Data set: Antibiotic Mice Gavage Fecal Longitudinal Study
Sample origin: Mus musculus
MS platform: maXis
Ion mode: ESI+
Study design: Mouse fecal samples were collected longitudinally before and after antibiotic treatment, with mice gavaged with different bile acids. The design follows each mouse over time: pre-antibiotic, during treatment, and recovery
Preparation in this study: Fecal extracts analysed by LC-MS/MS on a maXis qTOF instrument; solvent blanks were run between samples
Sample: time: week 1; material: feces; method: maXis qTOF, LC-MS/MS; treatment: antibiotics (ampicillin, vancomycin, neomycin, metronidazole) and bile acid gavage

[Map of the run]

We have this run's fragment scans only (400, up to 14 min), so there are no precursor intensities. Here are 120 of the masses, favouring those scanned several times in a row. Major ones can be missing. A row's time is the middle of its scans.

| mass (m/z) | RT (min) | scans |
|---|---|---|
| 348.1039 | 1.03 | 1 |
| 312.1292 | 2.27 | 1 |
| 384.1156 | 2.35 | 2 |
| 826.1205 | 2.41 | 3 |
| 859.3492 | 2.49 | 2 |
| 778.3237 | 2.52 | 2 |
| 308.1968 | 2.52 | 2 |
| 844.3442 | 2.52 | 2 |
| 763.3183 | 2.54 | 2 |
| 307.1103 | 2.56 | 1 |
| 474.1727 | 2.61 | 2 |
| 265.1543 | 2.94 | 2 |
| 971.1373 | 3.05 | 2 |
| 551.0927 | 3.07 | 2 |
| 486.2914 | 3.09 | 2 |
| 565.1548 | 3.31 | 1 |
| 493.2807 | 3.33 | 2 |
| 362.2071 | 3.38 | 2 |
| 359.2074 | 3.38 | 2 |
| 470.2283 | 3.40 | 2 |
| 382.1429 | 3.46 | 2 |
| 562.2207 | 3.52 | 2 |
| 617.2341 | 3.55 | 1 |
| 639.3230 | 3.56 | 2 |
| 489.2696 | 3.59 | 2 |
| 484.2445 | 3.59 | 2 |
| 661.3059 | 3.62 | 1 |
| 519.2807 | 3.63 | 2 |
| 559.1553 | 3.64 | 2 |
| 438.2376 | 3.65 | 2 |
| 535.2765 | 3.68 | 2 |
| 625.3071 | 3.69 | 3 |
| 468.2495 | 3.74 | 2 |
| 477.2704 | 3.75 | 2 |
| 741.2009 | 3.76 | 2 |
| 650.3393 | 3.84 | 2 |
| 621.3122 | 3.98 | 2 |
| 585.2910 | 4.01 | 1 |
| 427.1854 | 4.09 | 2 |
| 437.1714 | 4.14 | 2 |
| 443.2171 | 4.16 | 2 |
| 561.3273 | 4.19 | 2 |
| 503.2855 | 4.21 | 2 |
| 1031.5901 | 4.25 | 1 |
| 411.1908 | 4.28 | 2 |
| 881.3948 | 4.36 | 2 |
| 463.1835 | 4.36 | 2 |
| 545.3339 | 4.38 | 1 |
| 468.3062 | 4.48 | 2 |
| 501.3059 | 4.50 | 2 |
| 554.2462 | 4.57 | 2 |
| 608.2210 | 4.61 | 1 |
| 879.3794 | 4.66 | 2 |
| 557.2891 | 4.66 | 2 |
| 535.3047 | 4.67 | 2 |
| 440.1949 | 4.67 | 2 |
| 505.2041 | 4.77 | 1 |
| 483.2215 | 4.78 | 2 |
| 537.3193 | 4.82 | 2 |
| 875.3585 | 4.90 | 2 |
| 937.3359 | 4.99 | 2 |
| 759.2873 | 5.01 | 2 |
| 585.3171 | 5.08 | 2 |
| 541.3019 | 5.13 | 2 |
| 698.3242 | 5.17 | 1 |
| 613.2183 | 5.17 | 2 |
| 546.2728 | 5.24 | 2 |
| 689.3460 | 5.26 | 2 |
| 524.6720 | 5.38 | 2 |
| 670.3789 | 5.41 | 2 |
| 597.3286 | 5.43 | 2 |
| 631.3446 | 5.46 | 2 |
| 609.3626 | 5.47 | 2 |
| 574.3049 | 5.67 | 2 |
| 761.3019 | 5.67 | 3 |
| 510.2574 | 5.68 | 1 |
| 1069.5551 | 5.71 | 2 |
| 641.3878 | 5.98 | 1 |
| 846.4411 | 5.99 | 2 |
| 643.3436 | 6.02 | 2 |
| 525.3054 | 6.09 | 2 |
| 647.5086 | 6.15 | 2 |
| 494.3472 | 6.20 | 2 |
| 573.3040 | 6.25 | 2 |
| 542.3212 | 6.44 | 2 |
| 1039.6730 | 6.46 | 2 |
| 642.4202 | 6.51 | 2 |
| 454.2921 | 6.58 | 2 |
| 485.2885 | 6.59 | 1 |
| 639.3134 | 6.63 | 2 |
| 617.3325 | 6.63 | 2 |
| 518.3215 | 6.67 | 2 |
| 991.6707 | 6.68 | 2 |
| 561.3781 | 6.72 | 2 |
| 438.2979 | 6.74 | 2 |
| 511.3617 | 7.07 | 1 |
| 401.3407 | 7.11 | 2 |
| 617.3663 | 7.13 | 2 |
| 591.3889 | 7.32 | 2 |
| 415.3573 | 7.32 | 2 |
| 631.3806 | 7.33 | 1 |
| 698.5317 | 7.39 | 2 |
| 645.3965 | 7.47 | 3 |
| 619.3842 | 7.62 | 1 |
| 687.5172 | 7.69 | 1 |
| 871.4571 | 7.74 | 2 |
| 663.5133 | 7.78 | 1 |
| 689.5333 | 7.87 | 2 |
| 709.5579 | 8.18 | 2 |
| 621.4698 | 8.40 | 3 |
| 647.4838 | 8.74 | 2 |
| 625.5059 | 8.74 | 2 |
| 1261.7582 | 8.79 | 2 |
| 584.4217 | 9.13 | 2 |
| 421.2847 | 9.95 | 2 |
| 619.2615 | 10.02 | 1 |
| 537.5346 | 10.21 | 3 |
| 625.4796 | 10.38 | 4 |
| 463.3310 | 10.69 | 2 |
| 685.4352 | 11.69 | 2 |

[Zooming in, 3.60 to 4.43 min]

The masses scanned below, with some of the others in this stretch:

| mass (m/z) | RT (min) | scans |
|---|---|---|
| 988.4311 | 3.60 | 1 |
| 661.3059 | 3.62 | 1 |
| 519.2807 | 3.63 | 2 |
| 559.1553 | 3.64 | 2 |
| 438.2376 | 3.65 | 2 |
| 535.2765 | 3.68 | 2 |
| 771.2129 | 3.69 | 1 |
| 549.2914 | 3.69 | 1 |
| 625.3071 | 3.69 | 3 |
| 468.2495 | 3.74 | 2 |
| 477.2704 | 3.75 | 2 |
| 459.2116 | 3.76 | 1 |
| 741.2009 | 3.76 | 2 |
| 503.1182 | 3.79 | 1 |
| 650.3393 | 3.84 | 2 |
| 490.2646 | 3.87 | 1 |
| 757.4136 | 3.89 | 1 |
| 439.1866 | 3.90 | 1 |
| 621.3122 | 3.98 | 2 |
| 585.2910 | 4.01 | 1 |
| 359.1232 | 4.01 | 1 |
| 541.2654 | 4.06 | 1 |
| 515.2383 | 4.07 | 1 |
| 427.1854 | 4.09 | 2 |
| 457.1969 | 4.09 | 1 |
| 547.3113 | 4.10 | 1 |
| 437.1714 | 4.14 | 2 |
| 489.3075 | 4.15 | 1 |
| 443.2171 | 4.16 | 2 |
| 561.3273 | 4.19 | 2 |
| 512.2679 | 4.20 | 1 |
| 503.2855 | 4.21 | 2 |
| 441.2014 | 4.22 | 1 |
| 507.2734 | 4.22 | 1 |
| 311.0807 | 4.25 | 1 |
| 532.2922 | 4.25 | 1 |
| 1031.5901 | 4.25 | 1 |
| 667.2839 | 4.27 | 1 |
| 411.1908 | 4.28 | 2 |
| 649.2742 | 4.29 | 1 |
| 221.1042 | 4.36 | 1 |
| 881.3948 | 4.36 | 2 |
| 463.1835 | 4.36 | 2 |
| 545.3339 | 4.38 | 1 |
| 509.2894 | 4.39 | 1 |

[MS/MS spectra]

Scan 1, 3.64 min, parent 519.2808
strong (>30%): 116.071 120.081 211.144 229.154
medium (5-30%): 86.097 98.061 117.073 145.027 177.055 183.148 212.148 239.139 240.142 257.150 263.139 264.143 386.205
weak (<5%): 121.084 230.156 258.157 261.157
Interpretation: C26H39N4O7+; most likely C26H38N4O7 as [M+H]+. No structure assigned.
Peak formulas, by exact mass: 86.097: C5H12N+ | 116.071: C5H10NO2+ | 120.081: C8H10N+ | 177.055: C10H9O3+ | 211.144: C11H19N2O2+ | 229.154: C11H21N2O3+ | 239.139: C12H19N2O3+ | 257.150: C12H21N2O4+ | 263.139: C14H19N2O3+

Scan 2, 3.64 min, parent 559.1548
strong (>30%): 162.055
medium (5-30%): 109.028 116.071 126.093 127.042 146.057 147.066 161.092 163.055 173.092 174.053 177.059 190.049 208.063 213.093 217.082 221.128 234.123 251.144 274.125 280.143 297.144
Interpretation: Fragments with one fitting formula: 173.092 C7H13N2O3+, 161.092 C6H13N2O3+, 147.066 C7H7N4+, 109.028 C6H5O2+. Formula: undetermined. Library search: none.

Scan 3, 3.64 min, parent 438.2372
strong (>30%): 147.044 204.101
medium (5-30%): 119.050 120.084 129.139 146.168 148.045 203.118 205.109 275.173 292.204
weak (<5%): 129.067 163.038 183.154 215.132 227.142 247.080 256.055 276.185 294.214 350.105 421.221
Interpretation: Likely Dicoumaroyl Spermidine, O=C(C=Cc1ccc(O)cc1)NCCCCNCCCNC(=O)C=Cc1ccc(O)cc1 (C25H31N3O4, [M+H]+). This scan alone may not settle the call.
Peak formulas, by exact mass: 129.139: C7H17N2+ | 147.044: C9H7O2+ coumaroyl acylium | 203.118: C12H15N2O+ | 204.101: C12H14NO2+ from *CCCNC(=O)C=Cc1ccc(O)cc1 | 205.109: C12H15NO2+•
Candidates for C25H31N3O4 [M+H]+, with the chance of each: 73% Dicoumaroyl Spermidine, O=C(C=Cc1ccc(O)cc1)NCCCCNCCCNC(=O)C=Cc1ccc(O)cc1 | 27% something else

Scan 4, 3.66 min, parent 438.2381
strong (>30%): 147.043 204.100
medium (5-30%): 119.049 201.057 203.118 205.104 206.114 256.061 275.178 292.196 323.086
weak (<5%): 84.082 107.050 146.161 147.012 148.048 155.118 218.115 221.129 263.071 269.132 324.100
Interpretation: Likely Dicoumaroyl Spermidine, O=C(C=Cc1ccc(O)cc1)NCCCCNCCCNC(=O)C=Cc1ccc(O)cc1 (C25H31N3O4, [M+H]+). This scan alone may not settle the call.
Peak formulas, by exact mass: 119.049: C8H7O+ from *C=Cc1ccc(O)cc1 | 147.043: C9H7O2+ coumaroyl acylium | 203.118: C12H15N2O+ | 206.114: C7H16N3O4+
Candidates for C25H31N3O4 [M+H]+, with the chance of each: 73% Dicoumaroyl Spermidine, O=C(C=Cc1ccc(O)cc1)NCCCCNCCCNC(=O)C=Cc1ccc(O)cc1 | 27% something else

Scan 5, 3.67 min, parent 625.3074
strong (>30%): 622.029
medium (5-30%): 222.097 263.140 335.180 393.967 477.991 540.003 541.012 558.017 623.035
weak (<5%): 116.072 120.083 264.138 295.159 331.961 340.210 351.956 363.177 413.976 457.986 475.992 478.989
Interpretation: C29H45N4O11+; most likely C29H44N4O11 as [M+H]+. No structure assigned. Much of the strong signal is not assigned to this ion.

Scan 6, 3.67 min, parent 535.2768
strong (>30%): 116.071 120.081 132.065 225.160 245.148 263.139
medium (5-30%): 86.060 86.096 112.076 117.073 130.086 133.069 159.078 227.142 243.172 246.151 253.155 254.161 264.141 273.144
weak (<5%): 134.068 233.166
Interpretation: Ion formula C26H39N4O8+; adduct and structure open. Likely class: Polypeptides.
Peak formulas, by exact mass: 86.060: C4H8NO+ | 86.096: C5H12N+ | 112.076: C6H10NO+ | 116.071: C5H10NO2+ | 120.081: C8H10N+ | 130.086: C6H12NO2+ | 132.065: C5H10NO3+ | 225.160: C12H21N2O2+ | 227.142: C16H19O+ | 253.155: C13H21N2O3+ | 263.139: C14H19N2O3+ | 273.144: C12H21N2O5+

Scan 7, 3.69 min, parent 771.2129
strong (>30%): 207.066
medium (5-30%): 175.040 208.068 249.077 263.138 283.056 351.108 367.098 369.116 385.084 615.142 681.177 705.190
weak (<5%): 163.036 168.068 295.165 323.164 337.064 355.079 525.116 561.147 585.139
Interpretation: Ion formula C37H39O18+; adduct and structure open. This scan alone may not settle the call.
Peak formulas, by exact mass: 207.066: C11H11O4+ | 351.108: C17H19O8+

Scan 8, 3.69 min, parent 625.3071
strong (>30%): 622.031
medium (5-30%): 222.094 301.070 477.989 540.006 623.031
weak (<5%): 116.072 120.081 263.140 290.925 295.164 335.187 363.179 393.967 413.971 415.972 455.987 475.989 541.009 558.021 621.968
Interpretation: C29H45N4O11+; most likely C29H44N4O11 as [M+H]+. No structure assigned. Much of the strong signal is not assigned to this ion.

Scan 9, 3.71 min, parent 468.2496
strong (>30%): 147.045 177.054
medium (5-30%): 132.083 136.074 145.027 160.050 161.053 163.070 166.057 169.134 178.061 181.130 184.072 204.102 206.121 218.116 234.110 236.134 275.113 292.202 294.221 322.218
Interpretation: [M+H]+ of C26H33N3O5; a weak lead is COc1cc(C=CC(=O)NCCCNCCCCNC(=O)C=Cc2ccc(O)cc2)ccc1O or something close to it.
Peak formulas, by exact mass: 147.045: C9H7O2+ | 160.050: C8H6N3O+ | 169.134: C9H17N2O+ | 177.054: C10H9O3+ | 178.061: C8H8N3O2+ | 204.102: C12H14NO2+ | 292.202: C16H26N3O2+ | 294.221: C21H28N+
Candidates for C26H33N3O5 [M+H]+, with the chance of each: 11% COc1cc(C=CC(=O)NCCCNCCCCNC(=O)C=Cc2ccc(O)cc2)ccc1O | 3% COc1cc(C=CC(=O)NCCCCNCCCNC(=O)C=Cc2ccc(O)cc2)ccc1O | 86% something else

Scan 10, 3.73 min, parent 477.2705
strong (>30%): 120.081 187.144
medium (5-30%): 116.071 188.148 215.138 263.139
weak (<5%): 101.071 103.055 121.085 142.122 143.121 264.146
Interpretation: C24H37N4O6+; most likely C24H36N4O6 as [M+H]+. No structure assigned. Likely class: Polypeptides.
Peak formulas, by exact mass: 101.071: C4H9N2O+ | 116.071: C5H10NO2+ | 120.081: C8H10N+ | 187.144: C9H19N2O2+ | 263.139: C14H19N2O3+
Candidates for C24H36N4O6 [M+H]+, with the chance of each: 13% CCC(C)C(NC(=O)C(N)C(C)O)C(=O)NC(Cc1ccccc1)C(=O)N1CCCC1C(=O)O (in silico) | 8% CC(C)CC(NC(=O)C(N)C(C)O)C(=O)NC(Cc1ccccc1)C(=O)N1CCCC1C(=O)O (in silico) | 79% something else

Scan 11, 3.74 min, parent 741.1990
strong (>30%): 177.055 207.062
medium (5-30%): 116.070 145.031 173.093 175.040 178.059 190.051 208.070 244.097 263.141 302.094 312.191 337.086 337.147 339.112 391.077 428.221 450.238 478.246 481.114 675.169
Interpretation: Tentative composition C34H38NaO17+.
Peak formulas, by exact mass: 173.093: C10H14NaO+ | 177.055: C10H9O3+ | 207.062: C9H12NaO4+ | 263.141: C17H20NaO+ | 337.086: C23H13O3+ | 337.147: C12H26NaO9+ | 481.114: C16H26NaO15+

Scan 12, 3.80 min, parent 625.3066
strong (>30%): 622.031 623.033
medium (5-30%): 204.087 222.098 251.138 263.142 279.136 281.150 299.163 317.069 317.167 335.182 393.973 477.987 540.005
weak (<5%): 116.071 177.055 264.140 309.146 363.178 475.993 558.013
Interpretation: C29H45N4O11+; most likely C29H44N4O11 as [M+H]+. No structure assigned. Much of the strong signal is not assigned to this ion.

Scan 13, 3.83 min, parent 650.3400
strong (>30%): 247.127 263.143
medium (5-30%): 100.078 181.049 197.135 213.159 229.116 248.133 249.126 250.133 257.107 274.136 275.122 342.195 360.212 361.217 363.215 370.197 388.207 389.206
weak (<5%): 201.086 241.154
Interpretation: C31H48N5O10+; most likely C31H47N5O10 as [M+H]+. No structure assigned.
Peak formulas, by exact mass: 181.049: C9H9O4+ | 201.086: C8H13N2O4+ | 213.159: C11H21N2O2+ | 229.116: C8H15N5O3+• | 241.154: C12H21N2O3+ | 250.133: C16H16N3+ | 257.107: C18H13N2+ | 263.143: C19H19O+ | 342.195: C23H24N3+ | 360.212: C16H30N3O6+ | 370.197: C17H28N3O6+ | 388.207: C17H30N3O7+ | 389.206: C21H29N2O5+

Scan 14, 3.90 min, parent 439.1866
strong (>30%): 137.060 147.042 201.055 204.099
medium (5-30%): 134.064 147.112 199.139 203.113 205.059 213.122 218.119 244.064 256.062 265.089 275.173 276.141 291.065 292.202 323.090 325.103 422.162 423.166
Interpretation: Tentative composition C24H27N2O6+. This scan alone may not settle the call.

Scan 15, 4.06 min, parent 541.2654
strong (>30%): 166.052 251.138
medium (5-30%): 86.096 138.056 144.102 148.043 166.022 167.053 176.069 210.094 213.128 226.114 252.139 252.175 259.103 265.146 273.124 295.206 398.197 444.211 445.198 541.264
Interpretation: Fragments with one fitting formula: 144.102 C7H14NO2+, 86.096 C5H12N+. Formula: undetermined. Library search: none.

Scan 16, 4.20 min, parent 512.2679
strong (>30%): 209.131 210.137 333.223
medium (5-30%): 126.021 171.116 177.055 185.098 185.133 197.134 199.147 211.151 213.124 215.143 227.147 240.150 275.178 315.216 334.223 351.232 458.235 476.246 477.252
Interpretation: C26H42NO7S+; most likely C26H41NO7S as [M+H]+. No structure assigned. Likely class: Steroids and steroid derivatives.
Peak formulas, by exact mass: 126.021: C2H8NO3S+ | 171.116: C13H15+ | 177.055: C10H9O3+ | 199.147: C15H19+ | 209.131: C16H17+ | 211.151: C13H23S+ | 215.143: C15H19O+ | 227.147: C13H23OS+ | 275.178: C21H23+ | 315.216: C17H31O5+ | 351.232: C24H31O2+ | 458.235: C26H36NO4S+ (3 H2O lost) | 476.246: C26H38NO5S+ (2 H2O lost)
Candidates for C26H41NO7S [M+H]+, with the chance of each: 11% CC(CCC(=O)NCCS(=O)(=O)O)C1CCC2C3C(O)CC4=CC(=O)CCC4(C)C3CC(O)C12C (in silico) | 89% something else

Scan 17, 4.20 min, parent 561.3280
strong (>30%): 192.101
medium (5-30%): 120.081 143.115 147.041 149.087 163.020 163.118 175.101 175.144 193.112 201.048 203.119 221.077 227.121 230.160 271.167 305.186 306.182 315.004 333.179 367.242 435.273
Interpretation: C29H45N4O7+; most likely C29H44N4O7 as [M+H]+. No structure assigned. This scan alone may not settle the call.
Peak formulas, by exact mass: 120.081: C8H10N+ | 163.118: C5H15N4O2+ | 175.144: C8H19N2O2+ | 192.101: C11H14NO2+ | 221.077: C7H13N2O6+ | 271.167: C16H21N3O+• | 305.186: C17H25N2O3+ | 306.182: C18H26O4+• | 333.179: C18H25N2O4+ | 435.273: C25H39O6+

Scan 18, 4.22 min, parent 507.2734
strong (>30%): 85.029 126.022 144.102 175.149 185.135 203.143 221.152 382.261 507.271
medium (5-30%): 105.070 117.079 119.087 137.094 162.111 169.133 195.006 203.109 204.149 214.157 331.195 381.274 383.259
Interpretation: Tentative composition C23H43N2O8S+.
Peak formulas, by exact mass: 85.029: C4H5O2+ | 105.070: C8H9+ | 126.022: C2H8NO3S+ | 144.102: C7H14NO2+ | 169.133: C9H17N2O+ | 175.149: C13H19+ | 185.135: C11H21S+ | 203.109: C10H19O2S+ | 203.143: C14H19O+ | 221.152: C14H21O2+ | 331.195: C20H29NOS+• | 381.274: C21H37N2O4+ | 382.261: C18H40NO5S+ | 507.271: C23H43N2O8S+ (precursor)
Candidates for C23H42N2O8S [M+H]+, with the chance of each: 16% C[N+](C)(C)CC(CC(=O)[O-])OC(=O)CCCCCCCC=CCCCC(=O)NCCS(=O)(=O)O (in silico) | 84% something else

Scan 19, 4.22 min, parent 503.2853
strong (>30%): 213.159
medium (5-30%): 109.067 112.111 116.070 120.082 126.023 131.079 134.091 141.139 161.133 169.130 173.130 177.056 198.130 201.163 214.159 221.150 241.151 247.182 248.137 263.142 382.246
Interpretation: C26H39N4O6+; most likely C26H38N4O6 as [M+H]+. No structure assigned. This scan alone may not settle the call.
Peak formulas, by exact mass: 112.111: C7H14N+ | 116.070: C5H10NO2+ | 134.091: C4H12N3O2+ | 141.139: C8H17N2+ | 161.133: C12H17+ | 177.056: C13H7N+• | 201.163: C15H21+ | 213.159: C11H21N2O2+ | 214.159: C15H20N+ | 221.150: C9H21N2O4+ | 241.151: C7H21N4O5+ | 263.142: C19H19O+

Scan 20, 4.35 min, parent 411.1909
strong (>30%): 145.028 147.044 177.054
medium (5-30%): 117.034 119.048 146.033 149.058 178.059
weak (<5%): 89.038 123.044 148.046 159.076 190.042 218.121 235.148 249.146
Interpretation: Likely COc1cc(C=CC(=O)NCCCCNC(=O)C=Cc2ccc(O)cc2)ccc1O (C23H26N2O5, [M+H]+).
Peak formulas, by exact mass: 117.034: C8H5O+ | 145.028: C9H5O2+ | 147.044: C9H7O2+ coumaroyl acylium | 177.054: C10H9O3+ feruloyl acylium
Candidates for C23H26N2O5 [M+H]+, with the chance of each: 71% COc1cc(C=CC(=O)NCCCCNC(=O)C=Cc2ccc(O)cc2)ccc1O | 4% Coumaroyl feruloylputrescine, COc1cc(C=CC(=O)N(CCCCN)C(=O)C=Cc2ccc(O)cc2)ccc1O | 25% something else

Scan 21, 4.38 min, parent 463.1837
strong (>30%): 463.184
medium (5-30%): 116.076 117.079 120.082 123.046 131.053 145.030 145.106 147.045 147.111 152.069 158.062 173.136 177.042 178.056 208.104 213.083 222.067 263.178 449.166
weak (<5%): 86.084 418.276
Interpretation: Ion formula C24H28N2NaO6+; adduct and structure open. Another ion of the same compound would help confirm this.

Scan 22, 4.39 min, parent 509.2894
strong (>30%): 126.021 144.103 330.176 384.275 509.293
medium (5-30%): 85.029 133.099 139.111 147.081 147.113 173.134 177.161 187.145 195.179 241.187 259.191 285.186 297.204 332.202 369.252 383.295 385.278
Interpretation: Fragments with one fitting formula: 147.113 C6H15N2O2+, 139.111 C9H15O+. Formula: undetermined. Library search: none.

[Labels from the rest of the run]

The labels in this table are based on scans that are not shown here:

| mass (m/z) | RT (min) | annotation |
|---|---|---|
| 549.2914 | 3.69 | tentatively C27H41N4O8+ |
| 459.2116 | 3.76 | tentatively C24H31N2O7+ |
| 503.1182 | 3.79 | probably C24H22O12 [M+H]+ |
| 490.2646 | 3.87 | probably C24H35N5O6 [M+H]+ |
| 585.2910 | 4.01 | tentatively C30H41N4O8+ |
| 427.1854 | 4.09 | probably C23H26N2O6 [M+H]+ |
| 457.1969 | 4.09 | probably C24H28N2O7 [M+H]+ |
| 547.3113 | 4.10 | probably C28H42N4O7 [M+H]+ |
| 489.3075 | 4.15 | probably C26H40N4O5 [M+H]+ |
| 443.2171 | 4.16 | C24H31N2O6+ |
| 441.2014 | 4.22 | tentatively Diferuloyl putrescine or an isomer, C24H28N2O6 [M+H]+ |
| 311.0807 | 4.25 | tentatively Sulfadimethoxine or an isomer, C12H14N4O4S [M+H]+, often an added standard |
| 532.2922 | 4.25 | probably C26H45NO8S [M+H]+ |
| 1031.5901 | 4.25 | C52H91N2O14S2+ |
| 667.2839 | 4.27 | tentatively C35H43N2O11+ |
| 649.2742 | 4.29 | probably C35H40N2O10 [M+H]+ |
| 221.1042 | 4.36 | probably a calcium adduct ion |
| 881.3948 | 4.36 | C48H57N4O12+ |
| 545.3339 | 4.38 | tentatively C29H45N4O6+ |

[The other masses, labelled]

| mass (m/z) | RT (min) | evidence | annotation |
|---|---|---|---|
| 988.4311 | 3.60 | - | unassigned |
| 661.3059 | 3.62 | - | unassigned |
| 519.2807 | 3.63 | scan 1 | probably C26H38N4O7 [M+H]+ |
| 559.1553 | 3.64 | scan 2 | unassigned |
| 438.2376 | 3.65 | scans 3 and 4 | likely Dicoumaroyl Spermidine, C25H31N3O4 [M+H]+ |
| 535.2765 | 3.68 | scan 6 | C26H39N4O8+ |
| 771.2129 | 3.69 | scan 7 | probably C37H39O18+ |
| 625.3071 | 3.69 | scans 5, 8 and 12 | probably C29H44N4O11 [M+H]+ (the spectrum may be mixed) |
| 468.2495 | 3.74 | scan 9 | tentatively COc1cc(C=CC(=O)NCCCNCCCCNC(=O)C=Cc2ccc(O)cc2)ccc1O or an isomer, C26H33N3O5 [M+H]+ |
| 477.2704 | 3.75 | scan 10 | probably C24H36N4O6 [M+H]+ |
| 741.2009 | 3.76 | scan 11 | tentatively C34H38NaO17+ |
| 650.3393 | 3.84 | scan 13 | probably C31H47N5O10 [M+H]+ |
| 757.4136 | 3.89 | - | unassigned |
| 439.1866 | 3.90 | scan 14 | tentatively C24H27N2O6+ |
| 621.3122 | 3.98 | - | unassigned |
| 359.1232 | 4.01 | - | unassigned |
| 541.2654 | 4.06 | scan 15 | unassigned |
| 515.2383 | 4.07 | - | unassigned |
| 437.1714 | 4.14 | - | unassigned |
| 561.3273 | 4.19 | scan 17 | probably C29H44N4O7 [M+H]+ |
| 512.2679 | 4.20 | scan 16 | probably C26H41NO7S [M+H]+ |
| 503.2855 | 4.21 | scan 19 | probably C26H38N4O6 [M+H]+ |
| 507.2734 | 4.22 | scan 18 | tentatively C23H43N2O8S+ |
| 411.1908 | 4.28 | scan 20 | likely COc1cc(C=CC(=O)NCCCCNC(=O)C=Cc2ccc(O)cc2)ccc1O, C23H26N2O5 [M+H]+ |
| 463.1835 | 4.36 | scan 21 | probably C24H28N2NaO6+ |
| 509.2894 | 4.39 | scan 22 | unassigned |